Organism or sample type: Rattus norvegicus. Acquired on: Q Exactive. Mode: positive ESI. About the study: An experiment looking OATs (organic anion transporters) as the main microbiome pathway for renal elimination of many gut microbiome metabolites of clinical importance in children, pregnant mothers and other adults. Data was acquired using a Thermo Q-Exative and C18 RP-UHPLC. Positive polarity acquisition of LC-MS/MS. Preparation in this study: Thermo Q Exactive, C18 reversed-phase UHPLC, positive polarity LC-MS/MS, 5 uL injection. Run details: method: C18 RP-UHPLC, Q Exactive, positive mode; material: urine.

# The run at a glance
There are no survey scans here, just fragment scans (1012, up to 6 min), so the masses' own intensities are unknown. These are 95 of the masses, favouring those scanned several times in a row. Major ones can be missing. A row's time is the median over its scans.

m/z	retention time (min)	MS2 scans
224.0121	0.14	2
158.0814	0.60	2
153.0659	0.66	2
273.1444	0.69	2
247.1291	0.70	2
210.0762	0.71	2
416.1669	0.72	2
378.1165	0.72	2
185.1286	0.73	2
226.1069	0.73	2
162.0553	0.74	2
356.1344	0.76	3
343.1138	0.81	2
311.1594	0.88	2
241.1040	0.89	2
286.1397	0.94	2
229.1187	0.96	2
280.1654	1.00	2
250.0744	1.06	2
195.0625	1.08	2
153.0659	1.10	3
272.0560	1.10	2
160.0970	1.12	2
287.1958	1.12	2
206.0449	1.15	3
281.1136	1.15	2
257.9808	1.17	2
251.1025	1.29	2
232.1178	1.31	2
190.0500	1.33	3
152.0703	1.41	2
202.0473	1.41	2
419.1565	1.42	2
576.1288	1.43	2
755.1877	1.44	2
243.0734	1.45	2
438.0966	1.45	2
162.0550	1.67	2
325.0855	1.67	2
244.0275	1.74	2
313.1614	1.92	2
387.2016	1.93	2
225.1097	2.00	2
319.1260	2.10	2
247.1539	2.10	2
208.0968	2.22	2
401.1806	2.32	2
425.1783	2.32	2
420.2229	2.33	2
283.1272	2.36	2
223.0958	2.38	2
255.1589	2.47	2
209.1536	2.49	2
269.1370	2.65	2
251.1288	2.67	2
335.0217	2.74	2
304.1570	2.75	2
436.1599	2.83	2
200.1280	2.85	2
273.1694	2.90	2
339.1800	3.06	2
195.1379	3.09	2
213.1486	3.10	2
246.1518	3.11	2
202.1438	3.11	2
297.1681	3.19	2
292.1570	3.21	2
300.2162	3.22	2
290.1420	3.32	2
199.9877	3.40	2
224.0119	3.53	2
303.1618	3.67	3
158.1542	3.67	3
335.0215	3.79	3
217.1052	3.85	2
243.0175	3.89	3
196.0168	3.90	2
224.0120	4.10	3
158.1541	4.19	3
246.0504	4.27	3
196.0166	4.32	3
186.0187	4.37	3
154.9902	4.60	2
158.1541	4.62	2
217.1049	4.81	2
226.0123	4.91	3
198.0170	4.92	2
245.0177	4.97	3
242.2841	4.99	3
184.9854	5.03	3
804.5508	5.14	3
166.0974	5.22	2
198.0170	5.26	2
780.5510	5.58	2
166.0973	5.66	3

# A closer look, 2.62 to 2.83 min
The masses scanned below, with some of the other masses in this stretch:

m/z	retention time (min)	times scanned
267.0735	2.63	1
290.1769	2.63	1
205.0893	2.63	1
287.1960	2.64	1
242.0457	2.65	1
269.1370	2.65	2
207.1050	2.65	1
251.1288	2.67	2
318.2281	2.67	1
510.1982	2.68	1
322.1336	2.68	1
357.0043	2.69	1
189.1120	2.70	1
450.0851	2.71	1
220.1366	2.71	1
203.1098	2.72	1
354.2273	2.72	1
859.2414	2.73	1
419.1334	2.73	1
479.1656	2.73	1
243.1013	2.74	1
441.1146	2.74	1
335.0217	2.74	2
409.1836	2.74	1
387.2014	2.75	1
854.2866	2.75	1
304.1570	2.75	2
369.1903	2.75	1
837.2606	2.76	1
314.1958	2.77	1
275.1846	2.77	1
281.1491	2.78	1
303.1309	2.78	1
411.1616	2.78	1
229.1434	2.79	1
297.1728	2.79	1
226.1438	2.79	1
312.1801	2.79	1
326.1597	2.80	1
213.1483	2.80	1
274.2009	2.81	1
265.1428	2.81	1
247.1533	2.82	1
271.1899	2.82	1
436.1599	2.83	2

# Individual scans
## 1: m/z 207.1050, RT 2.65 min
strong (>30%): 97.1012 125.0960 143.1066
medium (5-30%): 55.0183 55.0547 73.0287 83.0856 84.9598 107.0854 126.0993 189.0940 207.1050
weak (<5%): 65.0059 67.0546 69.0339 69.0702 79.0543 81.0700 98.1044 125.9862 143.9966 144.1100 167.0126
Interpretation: Ion formula C9H19O3S+; adduct and structure open. Confidence 0.97.
Peak formulas, by exact mass: 55.0183: C3H3O+ | 55.0547: C4H7+ loss of C5H12O3S | 65.0059: CH5OS+ loss of C8H14O2 | 73.0287: C3H5O2+ loss of C6H14OS | 81.0700: C6H9+ | 83.0856: C6H11+ loss of C3H8O3S | 97.1012: C7H13+ loss of C2H6O3S | 107.0854: C8H11+ | 125.0960: C8H13O+ | 143.1066: C8H15O2+ loss of CH4OS | 189.0940: C9H17O2S+ loss of H2O | 207.1050: precursor

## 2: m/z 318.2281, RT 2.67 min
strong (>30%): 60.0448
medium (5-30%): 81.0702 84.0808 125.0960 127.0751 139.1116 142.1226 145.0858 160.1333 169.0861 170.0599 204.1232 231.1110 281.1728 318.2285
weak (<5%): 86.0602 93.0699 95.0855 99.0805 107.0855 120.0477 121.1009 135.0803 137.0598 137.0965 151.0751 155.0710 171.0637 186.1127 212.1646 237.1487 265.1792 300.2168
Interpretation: Formula only (level 4): C16H31NO5, [M+H]+.
Peak formulas, by exact mass: 60.0448: C2H6NO+ | 81.0702: C6H9+ | 84.0808: C5H10N+ | 86.0602: C4H8NO+ | 99.0805: C6H11O+ | 125.0960: C8H13O+ loss of C8H19NO4 | 127.0751: C7H11O2+ loss of C9H21NO3 | 139.1116: C9H15O+ loss of C7H17NO4 | 142.1226: C8H16NO+ loss of C8H16O4 | 145.0858: C7H13O3+ loss of C9H19NO2 | 160.1333: C8H18NO2+ loss of C8H14O3 | 169.0861: C9H13O3+ | 186.1127: C9H16NO3+ loss of C7H16O2 | 204.1232: C9H18NO4+ loss of C7H14O | 237.1487: C14H21O3+ | 265.1792: C16H25O3+ loss of 2 H2O + NH3 | 318.2285: precursor

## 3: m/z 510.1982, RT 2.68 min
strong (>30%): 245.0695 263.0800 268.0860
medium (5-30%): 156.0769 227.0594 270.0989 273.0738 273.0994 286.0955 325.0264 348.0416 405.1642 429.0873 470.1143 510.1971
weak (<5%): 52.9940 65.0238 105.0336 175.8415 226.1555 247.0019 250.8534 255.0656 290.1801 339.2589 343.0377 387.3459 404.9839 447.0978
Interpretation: Ion formula probably C24H32NO11+. This ion alone may not settle the call. Confidence 0.61.
Peak formulas, by exact mass: 245.0695: C13H11NO4+• | 263.0800: C13H13NO5+• | 510.1971: precursor

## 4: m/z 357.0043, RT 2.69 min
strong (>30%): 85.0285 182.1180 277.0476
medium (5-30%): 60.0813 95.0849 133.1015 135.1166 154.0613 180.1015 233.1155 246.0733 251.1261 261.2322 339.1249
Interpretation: Likely formula C15H10O7S ([M+Na]+, ion C15H10NaO7S+). This ion alone may not settle the call. Confidence 0.88.
Peak formulas, by exact mass: 85.0285: C4H5O2+ | 277.0476: C15H10NaO4+ loss of SO3

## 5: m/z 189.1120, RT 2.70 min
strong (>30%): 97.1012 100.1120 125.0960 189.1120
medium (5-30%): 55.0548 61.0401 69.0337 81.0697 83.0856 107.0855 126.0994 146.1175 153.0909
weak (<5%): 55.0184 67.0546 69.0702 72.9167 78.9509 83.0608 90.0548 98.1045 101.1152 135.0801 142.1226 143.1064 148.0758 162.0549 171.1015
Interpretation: Likely formula C9H16O4 ([M+H]+, ion C9H17O4+). Confidence 0.94.
Ranked candidates for C9H16O4 [M+H]+: Azelaic acid, O=C(O)CCCCCCCC(=O)O (0.49) | 3-ethylheptanedioic acid, CCC(CCCC(=O)O)CC(=O)O (0.03) | 3,4-dimethylheptanedioic acid, CC(CCC(=O)O)C(C)CC(=O)O (0.03) | none of these (0.45)
Peak formulas, by exact mass: 55.0548: C4H7+ loss of C5H10O4 | 69.0337: C4H5O+ loss of C5H12O3 | 81.0697: C6H9+ loss of C3H8O4 | 83.0856: C6H11+ loss of C3H6O4 | 97.1012: C7H13+ loss of C2H4O4 | 107.0855: C8H11+ | 125.0960: C8H13O+ loss of CH2O2 + H2O | 153.0909: C9H13O2+ loss of 2 H2O | 171.1015: C9H15O3+ loss of H2O | 189.1120: precursor

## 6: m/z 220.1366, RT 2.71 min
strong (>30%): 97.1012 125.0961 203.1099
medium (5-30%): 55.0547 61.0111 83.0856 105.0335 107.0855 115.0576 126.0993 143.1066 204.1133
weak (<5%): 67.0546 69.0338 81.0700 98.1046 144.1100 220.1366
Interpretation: Ion formula C10H22NO2S+; adduct and structure open. Confidence 0.96.
Peak formulas, by exact mass: 55.0547: C4H7+ loss of C6H15NO2S | 61.0111: C2H5S+ loss of C8H17NO2 | 67.0546: C5H7+ | 69.0338: C4H5O+ | 83.0856: C6H11+ loss of C4H11NO2S | 97.1012: C7H13+ loss of C3H9NO2S | 107.0855: C8H11+ | 115.0576: C6H11S+ loss of C4H11NO2 | 125.0961: C8H13O+ | 143.1066: C8H15O2+ loss of C2H7NS | 203.1099: C10H19O2S+ loss of NH3 | 220.1366: precursor

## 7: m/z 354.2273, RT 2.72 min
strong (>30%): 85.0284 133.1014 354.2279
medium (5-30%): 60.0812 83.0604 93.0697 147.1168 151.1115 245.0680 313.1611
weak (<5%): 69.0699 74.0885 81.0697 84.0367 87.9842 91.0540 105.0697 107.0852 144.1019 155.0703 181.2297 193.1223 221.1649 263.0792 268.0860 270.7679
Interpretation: acylcarnitine; CAR 12:3;O; C19H31NO5; [M+H]+.
Peak formulas, by exact mass: 60.0812: C3H10N+ | 69.0699: C5H9+ | 81.0697: C6H9+ | 85.0284: C4H5O2+ | 91.0540: C7H7+ | 93.0697: C7H9+ | 105.0697: C8H9+ | 107.0852: C8H11+ | 133.1014: C10H13+ | 144.1019: C7H14NO2+ | 147.1168: C11H15+ | 151.1115: C10H15O+ | 155.0703: C8H11O3+ loss of C11H21NO2 | 193.1223: C12H17O2+ loss of C7H15NO3 | 354.2279: precursor

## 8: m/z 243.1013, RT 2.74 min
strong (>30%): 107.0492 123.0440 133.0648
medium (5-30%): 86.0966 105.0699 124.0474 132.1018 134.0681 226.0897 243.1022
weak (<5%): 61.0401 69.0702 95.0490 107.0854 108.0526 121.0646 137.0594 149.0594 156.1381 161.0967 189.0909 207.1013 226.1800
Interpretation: C15H14O3, seen as [M+H]+. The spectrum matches Equol, c1(O)ccc(C2COc3cc(O)ccc3C2)cc1 (MSI level 2).
Peak formulas, by exact mass: 95.0490: C6H7O+ loss of C9H8O2 | 105.0699: C8H9+ loss of C7H6O3 | 107.0492: C7H7O+ hydroxybenzyl | 121.0646: C8H9O+ loss of C7H6O2 | 123.0440: C7H7O2+ loss of C8H8O | 133.0648: C9H9O+ loss of C6H6O2 | 137.0594: C8H9O2+ loss of C7H6O | 149.0594: C9H9O2+ loss of C6H6O | 243.1022: precursor

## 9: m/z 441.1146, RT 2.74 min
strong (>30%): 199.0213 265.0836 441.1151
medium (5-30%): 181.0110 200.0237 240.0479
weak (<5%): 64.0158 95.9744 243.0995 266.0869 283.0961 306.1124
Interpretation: Likely formula C21H22O9 ([M+Na]+, ion C21H22NaO9+). Confidence 0.97.
Ranked candidates for C21H22O9 [M+Na]+: Equol 4'-O-glucuronide, O=C(O)C1OC(Oc2ccc(C3COc4cc(O)ccc4C3)cc2)C(O)C(O)C1O (0.12) | Equol 7-O-glucuronide, O=C(O)C1OC(Oc2ccc3c(c2)OCC(c2ccc(O)cc2)C3)C(O)C(O)C1O (0.10) | none of these (0.78)
Peak formulas, by exact mass: 181.0110: C6H6NaO5+ | 199.0213: C6H8NaO6+ | 265.0836: C15H14NaO3+ loss of C6H8O6 | 441.1151: precursor

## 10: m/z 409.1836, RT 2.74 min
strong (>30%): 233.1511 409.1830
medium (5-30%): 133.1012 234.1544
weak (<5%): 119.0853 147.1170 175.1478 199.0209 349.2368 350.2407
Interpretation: Likely formula C19H30O8 ([M+Na]+, ion C19H30NaO8+). Confidence 0.95.
Peak formulas, by exact mass: 133.1012: C10H13+ | 233.1511: C13H22NaO2+ loss of C6H8O6 | 409.1830: precursor

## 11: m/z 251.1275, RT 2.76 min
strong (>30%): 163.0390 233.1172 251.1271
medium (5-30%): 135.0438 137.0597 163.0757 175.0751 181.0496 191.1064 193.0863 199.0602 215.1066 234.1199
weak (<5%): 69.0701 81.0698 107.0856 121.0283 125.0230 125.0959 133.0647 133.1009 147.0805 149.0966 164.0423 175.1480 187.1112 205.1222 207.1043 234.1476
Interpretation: Ion formula C14H19O4+; adduct and structure open. Confidence 1.00.
Peak formulas, by exact mass: 81.0698: C6H9+ loss of C8H10O4 | 125.0230: C6H5O3+ loss of C8H14O | 125.0959: C8H13O+ loss of C6H6O3 | 133.0647: C9H9O+ loss of C5H10O3 | 133.1009: C10H13+ loss of C4H6O4 | 135.0438: C8H7O2+ loss of C6H12O2 | 137.0597: C8H9O2+ loss of C6H10O2 | 147.0805: C10H11O+ loss of C4H8O3 | 163.0390: C9H7O3+ loss of C5H12O | 163.0757: C10H11O2+ loss of C4H8O2 | 175.0751: C11H11O2+ loss of C3H8O2 | 181.0496: C9H9O4+ loss of C5H10 | 187.1112: C13H15O+ loss of CH2O2 + H2O | 191.1064: C12H15O2+ loss of C2H4O2 | 193.0863: C11H13O3+ loss of C3H6O | 215.1066: C14H15O2+ loss of 2 H2O | 233.1172: C14H17O3+ loss of H2O | 251.1271: precursor

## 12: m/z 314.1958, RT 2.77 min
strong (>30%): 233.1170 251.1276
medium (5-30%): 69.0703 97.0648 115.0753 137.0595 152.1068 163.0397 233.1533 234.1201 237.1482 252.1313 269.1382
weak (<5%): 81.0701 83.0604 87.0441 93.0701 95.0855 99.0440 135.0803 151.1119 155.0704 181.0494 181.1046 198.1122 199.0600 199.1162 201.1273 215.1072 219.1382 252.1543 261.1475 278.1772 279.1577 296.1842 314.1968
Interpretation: Likely formula C16H24O5 ([M+NH4]+, ion C16H28NO5+). Confidence 0.98.
Peak formulas, by exact mass: 69.0703: C5H9+ | 97.0648: C6H9O+ | 115.0753: C6H11O2+ loss of C10H17NO3 | 137.0595: C8H9O2+ loss of C8H19NO3 | 152.1068: C9H14NO+ loss of C7H14O4 | 163.0397: C9H7O3+ | 233.1170: C14H17O3+ | 233.1533: C15H21O2+ | 237.1482: C14H21O3+ loss of C2H7NO2 | 251.1276: C14H19O4+ | 261.1475: C16H21O3+ loss of 2 H2O + NH3 | 269.1382: C14H21O5+ loss of C2H7N | 314.1968: precursor

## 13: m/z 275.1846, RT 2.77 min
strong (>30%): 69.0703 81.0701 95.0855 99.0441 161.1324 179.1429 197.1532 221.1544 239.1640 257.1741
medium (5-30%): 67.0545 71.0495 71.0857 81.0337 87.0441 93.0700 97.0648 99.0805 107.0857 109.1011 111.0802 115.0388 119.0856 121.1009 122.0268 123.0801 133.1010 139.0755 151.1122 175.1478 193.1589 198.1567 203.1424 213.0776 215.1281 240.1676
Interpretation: Likely formula C14H26O5 ([M+H]+, ion C14H27O5+). Confidence 0.93.
Peak formulas, by exact mass: 67.0545: C5H7+ | 69.0703: C5H9+ | 71.0495: C4H7O+ | 71.0857: C5H11+ | 81.0337: C5H5O+ | 81.0701: C6H9+ loss of C8H18O5 | 87.0441: C4H7O2+ loss of C10H20O3 | 93.0700: C7H9+ | 95.0855: C7H11+ loss of C7H16O5 | 97.0648: C6H9O+ loss of C8H18O4 | 99.0441: C5H7O2+ loss of C9H20O3 | 99.0805: C6H11O+ loss of C8H16O4 | 107.0857: C8H11+ | 109.1011: C8H13+ loss of C6H14O5 | 111.0802: C7H11O+ loss of C7H16O4 | 115.0388: C5H7O3+ loss of C9H20O2 | 119.0856: C9H11+ | 121.1009: C9H13+ | 123.0801: C8H11O+ | 133.1010: C10H13+ | 139.0755: C8H11O2+ | 151.1122: C10H15O+ | 161.1324: C12H17+ | 175.1478: C13H19+ | 179.1429: C12H19O+ | 193.1589: C13H21O+ | 197.1532: C12H21O2+ loss of C2H6O3 | 203.1424: C14H19O+ | 215.1281: C11H19O4+ loss of C3H8O | 221.1544: C14H21O2+ loss of 3 H2O | 239.1640: C14H23O3+ loss of 2 H2O | 257.1741: C14H25O4+ loss of H2O

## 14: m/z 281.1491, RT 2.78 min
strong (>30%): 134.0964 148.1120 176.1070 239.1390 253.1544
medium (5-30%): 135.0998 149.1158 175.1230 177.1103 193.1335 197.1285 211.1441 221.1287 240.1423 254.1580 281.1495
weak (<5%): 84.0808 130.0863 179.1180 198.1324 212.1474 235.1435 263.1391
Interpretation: Likely formula C14H20N2O4 ([M+H]+, ion C14H21N2O4+). Confidence 0.71.
Ranked candidates for C14H20N2O4 [M+H]+: CC(=O)NC(CCCCn1c(C)ccc1C=O)C(=O)O (in silico) (0.14) | CC(=O)NC1C=CC(CCC(NC(C)=O)C(=O)O)C=C1 (0.09) | CC(=O)NC(CCCCn1cccc1C(C)=O)C(=O)O (in silico) (0.04) | none of these (0.73)
Peak formulas, by exact mass: 84.0808: C5H10N+ loss of C9H11NO4 | 134.0964: C9H12N+ loss of C5H9NO4 | 148.1120: C10H14N+ loss of C4H7NO4 | 175.1230: C11H15N2+ loss of C3H6O4 | 176.1070: C11H14NO+ loss of C3H7NO3 | 193.1335: C11H17N2O+ loss of C3H4O3 | 197.1285: C10H17N2O2+ loss of C4H4O2 | 211.1441: C11H19N2O2+ loss of C3H2O2 | 221.1287: C12H17N2O2+ loss of C2H4O2 | 239.1390: C12H19N2O3+ loss of C2H2O | 253.1544: C13H21N2O3+ loss of CO | 263.1391: C14H19N2O3+ loss of H2O | 281.1495: precursor

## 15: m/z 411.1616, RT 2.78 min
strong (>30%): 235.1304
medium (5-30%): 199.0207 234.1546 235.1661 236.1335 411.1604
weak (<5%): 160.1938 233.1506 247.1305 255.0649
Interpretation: Likely formula C18H28O9 ([M+Na]+, ion C18H28NaO9+). Confidence 0.96.
Peak formulas, by exact mass: 199.0207: C6H8NaO6+ | 235.1304: C12H20NaO3+ loss of C6H8O6 | 235.1661: C13H24NaO2+ loss of C5H4O7 | 411.1604: precursor

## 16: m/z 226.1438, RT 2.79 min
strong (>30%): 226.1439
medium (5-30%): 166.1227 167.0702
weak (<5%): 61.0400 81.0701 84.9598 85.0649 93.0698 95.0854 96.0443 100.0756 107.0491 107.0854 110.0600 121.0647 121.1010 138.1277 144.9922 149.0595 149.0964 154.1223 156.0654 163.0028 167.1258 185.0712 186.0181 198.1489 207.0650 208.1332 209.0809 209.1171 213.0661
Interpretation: Ion formula C12H20NO3+; adduct and structure open. Confidence 1.00.
Peak formulas, by exact mass: 81.0701: C6H9+ loss of C6H11NO3 | 96.0443: C5H6NO+ loss of C7H14O2 | 100.0756: C5H10NO+ loss of C7H10O2 | 110.0600: C6H8NO+ loss of C6H12O2 | 138.1277: C9H16N+ loss of C3H4O3 | 149.0595: C9H9O2+ | 154.1223: C9H16NO+ loss of C3H4O2 | 156.0654: C7H10NO3+ loss of C5H10 | 166.1227: C10H16NO+ loss of C2H4O2 | 167.0702: C9H11O3+ loss of C3H9N | 198.1489: C11H20NO2+ loss of CO | 208.1332: C12H18NO2+ loss of H2O | 226.1439: precursor

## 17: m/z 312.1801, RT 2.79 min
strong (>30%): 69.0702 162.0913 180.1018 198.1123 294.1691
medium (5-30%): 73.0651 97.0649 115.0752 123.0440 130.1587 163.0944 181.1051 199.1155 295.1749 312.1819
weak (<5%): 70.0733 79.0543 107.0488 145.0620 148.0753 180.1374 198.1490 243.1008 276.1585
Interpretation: Formula only (level 4): C16H25NO5, [M+H]+.
Peak formulas, by exact mass: 69.0702: C5H9+ | 73.0651: C4H9O+ | 97.0649: C6H9O+ | 115.0752: C6H11O2+ loss of C10H15NO3 | 123.0440: C7H7O2+ loss of C9H19NO3 | 130.1587: C8H20N+ loss of C8H6O5 | 162.0913: C10H12NO+ loss of C6H14O4 | 180.1018: C10H14NO2+ loss of C6H12O3 | 198.1123: C10H16NO3+ loss of C6H10O2 | 276.1585: C16H22NO3+ loss of 2 H2O | 294.1691: C16H24NO4+ loss of H2O | 312.1819: precursor

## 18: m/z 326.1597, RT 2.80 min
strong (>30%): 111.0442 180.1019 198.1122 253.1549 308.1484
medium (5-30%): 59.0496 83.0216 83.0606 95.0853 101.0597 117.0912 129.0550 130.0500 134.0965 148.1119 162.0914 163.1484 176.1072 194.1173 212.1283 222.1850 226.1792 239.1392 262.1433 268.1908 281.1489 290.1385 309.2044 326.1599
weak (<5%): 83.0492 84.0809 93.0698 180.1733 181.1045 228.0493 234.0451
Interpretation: Likely formula C16H23NO6 ([M+H]+, ion C16H24NO6+). Confidence 0.76.
Peak formulas, by exact mass: 59.0496: C3H7O+ | 83.0492: C5H7O+ | 84.0809: C5H10N+ | 93.0698: C7H9+ | 95.0853: C7H11+ | 101.0597: C5H9O2+ | 111.0442: C6H7O2+ | 117.0912: C6H13O2+ | 129.0550: C6H9O3+ loss of C10H15NO3 | 130.0500: C5H8NO3+ loss of C11H16O3 | 134.0965: C9H12N+ loss of C7H12O6 | 148.1119: C10H14N+ loss of C6H10O6 | 162.0914: C10H12NO+ loss of C6H12O5 | 163.1484: C12H19+ loss of C4H5NO6 | 176.1072: C11H14NO+ loss of C5H10O5 | 180.1019: C10H14NO2+ loss of C6H10O4 | 194.1173: C11H16NO2+ loss of C5H8O4 | 198.1122: C10H16NO3+ loss of C6H8O3 | 212.1283: C11H18NO3+ loss of C5H6O3 | 226.1792: C13H24NO2+ loss of C3O4 | 228.0493: C9H10NO6+ loss of C7H14 | 262.1433: C15H20NO3+ loss of CH2O2 + H2O | 290.1385: C16H20NO4+ loss of 2 H2O | 308.1484: C16H22NO5+ loss of H2O | 326.1599: precursor

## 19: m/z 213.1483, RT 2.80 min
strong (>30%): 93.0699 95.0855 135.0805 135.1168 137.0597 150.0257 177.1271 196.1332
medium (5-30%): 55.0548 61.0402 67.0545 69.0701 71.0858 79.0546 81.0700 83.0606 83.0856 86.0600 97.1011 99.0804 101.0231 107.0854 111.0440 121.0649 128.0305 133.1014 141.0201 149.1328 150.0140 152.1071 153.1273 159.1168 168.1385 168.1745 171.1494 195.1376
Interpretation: Ion formula C12H21O3+; adduct and structure open. Confidence 1.00.
Peak formulas, by exact mass: 55.0548: C4H7+ loss of C8H14O3 | 67.0545: C5H7+ loss of C7H14O3 | 69.0701: C5H9+ loss of C7H12O3 | 71.0858: C5H11+ loss of C7H10O3 | 79.0546: C6H7+ loss of C6H14O3 | 81.0700: C6H9+ loss of C6H12O3 | 83.0856: C6H11+ loss of C6H10O3 | 93.0699: C7H9+ loss of C5H12O3 | 95.0855: C7H11+ loss of C5H10O3 | 97.1011: C7H13+ loss of C5H8O3 | 99.0804: C6H11O+ loss of C6H10O2 | 101.0231: C4H5O3+ loss of C8H16 | 107.0854: C8H11+ loss of C4H10O3 | 111.0440: C6H7O2+ loss of C6H14O | 133.1014: C10H13+ | 135.0805: C9H11O+ | 135.1168: C10H15+ loss of C2H6O3 | 149.1328: C11H17+ loss of CH2O2 + H2O | 153.1273: C10H17O+ loss of C2H4O2 | 159.1168: C12H15+ loss of 3 H2O | 177.1271: C12H17O+ loss of 2 H2O | 195.1376: C12H19O2+ loss of H2O

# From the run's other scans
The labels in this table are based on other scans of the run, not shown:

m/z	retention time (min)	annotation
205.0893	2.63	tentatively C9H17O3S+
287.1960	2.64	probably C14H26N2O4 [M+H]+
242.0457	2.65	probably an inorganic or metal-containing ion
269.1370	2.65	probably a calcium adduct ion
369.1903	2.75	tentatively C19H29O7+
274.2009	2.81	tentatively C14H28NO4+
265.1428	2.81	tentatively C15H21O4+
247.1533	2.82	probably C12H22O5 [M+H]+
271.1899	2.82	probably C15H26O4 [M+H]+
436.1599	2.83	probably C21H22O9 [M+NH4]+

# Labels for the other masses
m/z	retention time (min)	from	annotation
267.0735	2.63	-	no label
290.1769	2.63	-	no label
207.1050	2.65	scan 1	C9H19O3S+
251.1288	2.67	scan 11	C14H19O4+
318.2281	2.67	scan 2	probably C16H31NO5 [M+H]+
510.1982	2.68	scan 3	tentatively C24H32NO11+
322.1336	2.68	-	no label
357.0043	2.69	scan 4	probably C15H10O7S [M+Na]+
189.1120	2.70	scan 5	probably C9H16O4 [M+H]+
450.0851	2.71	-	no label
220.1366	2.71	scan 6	C10H22NO2S+
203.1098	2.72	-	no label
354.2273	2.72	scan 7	CAR 12:3;O, C19H31NO5 [M+H]+
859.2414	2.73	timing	probably [2M+Na]+ of the molecule that gives 441.1146 (C21H22O9)
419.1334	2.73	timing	probably [M+H]+ of the molecule that gives 441.1146 (C21H22O9)
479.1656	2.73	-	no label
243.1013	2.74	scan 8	putatively Equol, C15H14O3 [M+H]+
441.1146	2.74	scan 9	probably C21H22O9 [M+Na]+
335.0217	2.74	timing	probably [M+H]+ of the molecule that gives 357.0043 (C15H10O7S)
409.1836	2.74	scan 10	probably C19H30O8 [M+Na]+
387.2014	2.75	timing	probably [M+H]+ of the molecule that gives 409.1836 (C19H30O8)
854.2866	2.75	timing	probably [2M+NH4]+ of the molecule that gives 436.1599 (C21H22O9)
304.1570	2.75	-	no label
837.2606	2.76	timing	probably [2M+H]+ of the molecule that gives 436.1599 (C21H22O9)
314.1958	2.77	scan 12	probably C16H24O5 [M+NH4]+
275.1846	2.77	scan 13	probably C14H26O5 [M+H]+
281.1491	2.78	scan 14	probably C14H20N2O4 [M+H]+
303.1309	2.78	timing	probably [M+Na]+ of the molecule that gives 281.1491 (C14H20N2O4)
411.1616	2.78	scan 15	probably C18H28O9 [M+Na]+
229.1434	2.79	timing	probably [M+H-H2O]+ of the molecule that gives 247.1533 (C12H22O5)
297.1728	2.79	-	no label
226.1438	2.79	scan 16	C12H20NO3+
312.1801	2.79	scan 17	probably C16H25NO5 [M+H]+
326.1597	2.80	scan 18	probably C16H23NO6 [M+H]+
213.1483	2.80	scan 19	C12H21O3+

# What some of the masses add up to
- At 2.69 min, 2 masses probably come from one molecule, C15H10O7S: 357.0043 [M+Na]+ and 335.0217 [M+H]+.
- At 2.74 min, 3 masses probably come from one molecule, C21H22O9: 441.1146 [M+Na]+, 419.1334 [M+H]+ and 859.2414 [2M+Na]+.
- At 2.74 min, 2 masses probably come from one molecule, C19H30O8: 409.1836 [M+Na]+ and 387.2014 [M+H]+.
- At 2.78 min, 2 masses probably come from one molecule, C14H20N2O4: 281.1491 [M+H]+ and 303.1309 [M+Na]+.
- At 2.82 min, 2 masses probably come from one molecule, C12H22O5: 247.1533 [M+H]+ and 229.1434 [M+H-H2O]+.
- At 2.83 min, 3 masses probably come from one molecule, C21H22O9: 436.1599 [M+NH4]+, 837.2606 [2M+H]+ and 854.2866 [2M+NH4]+.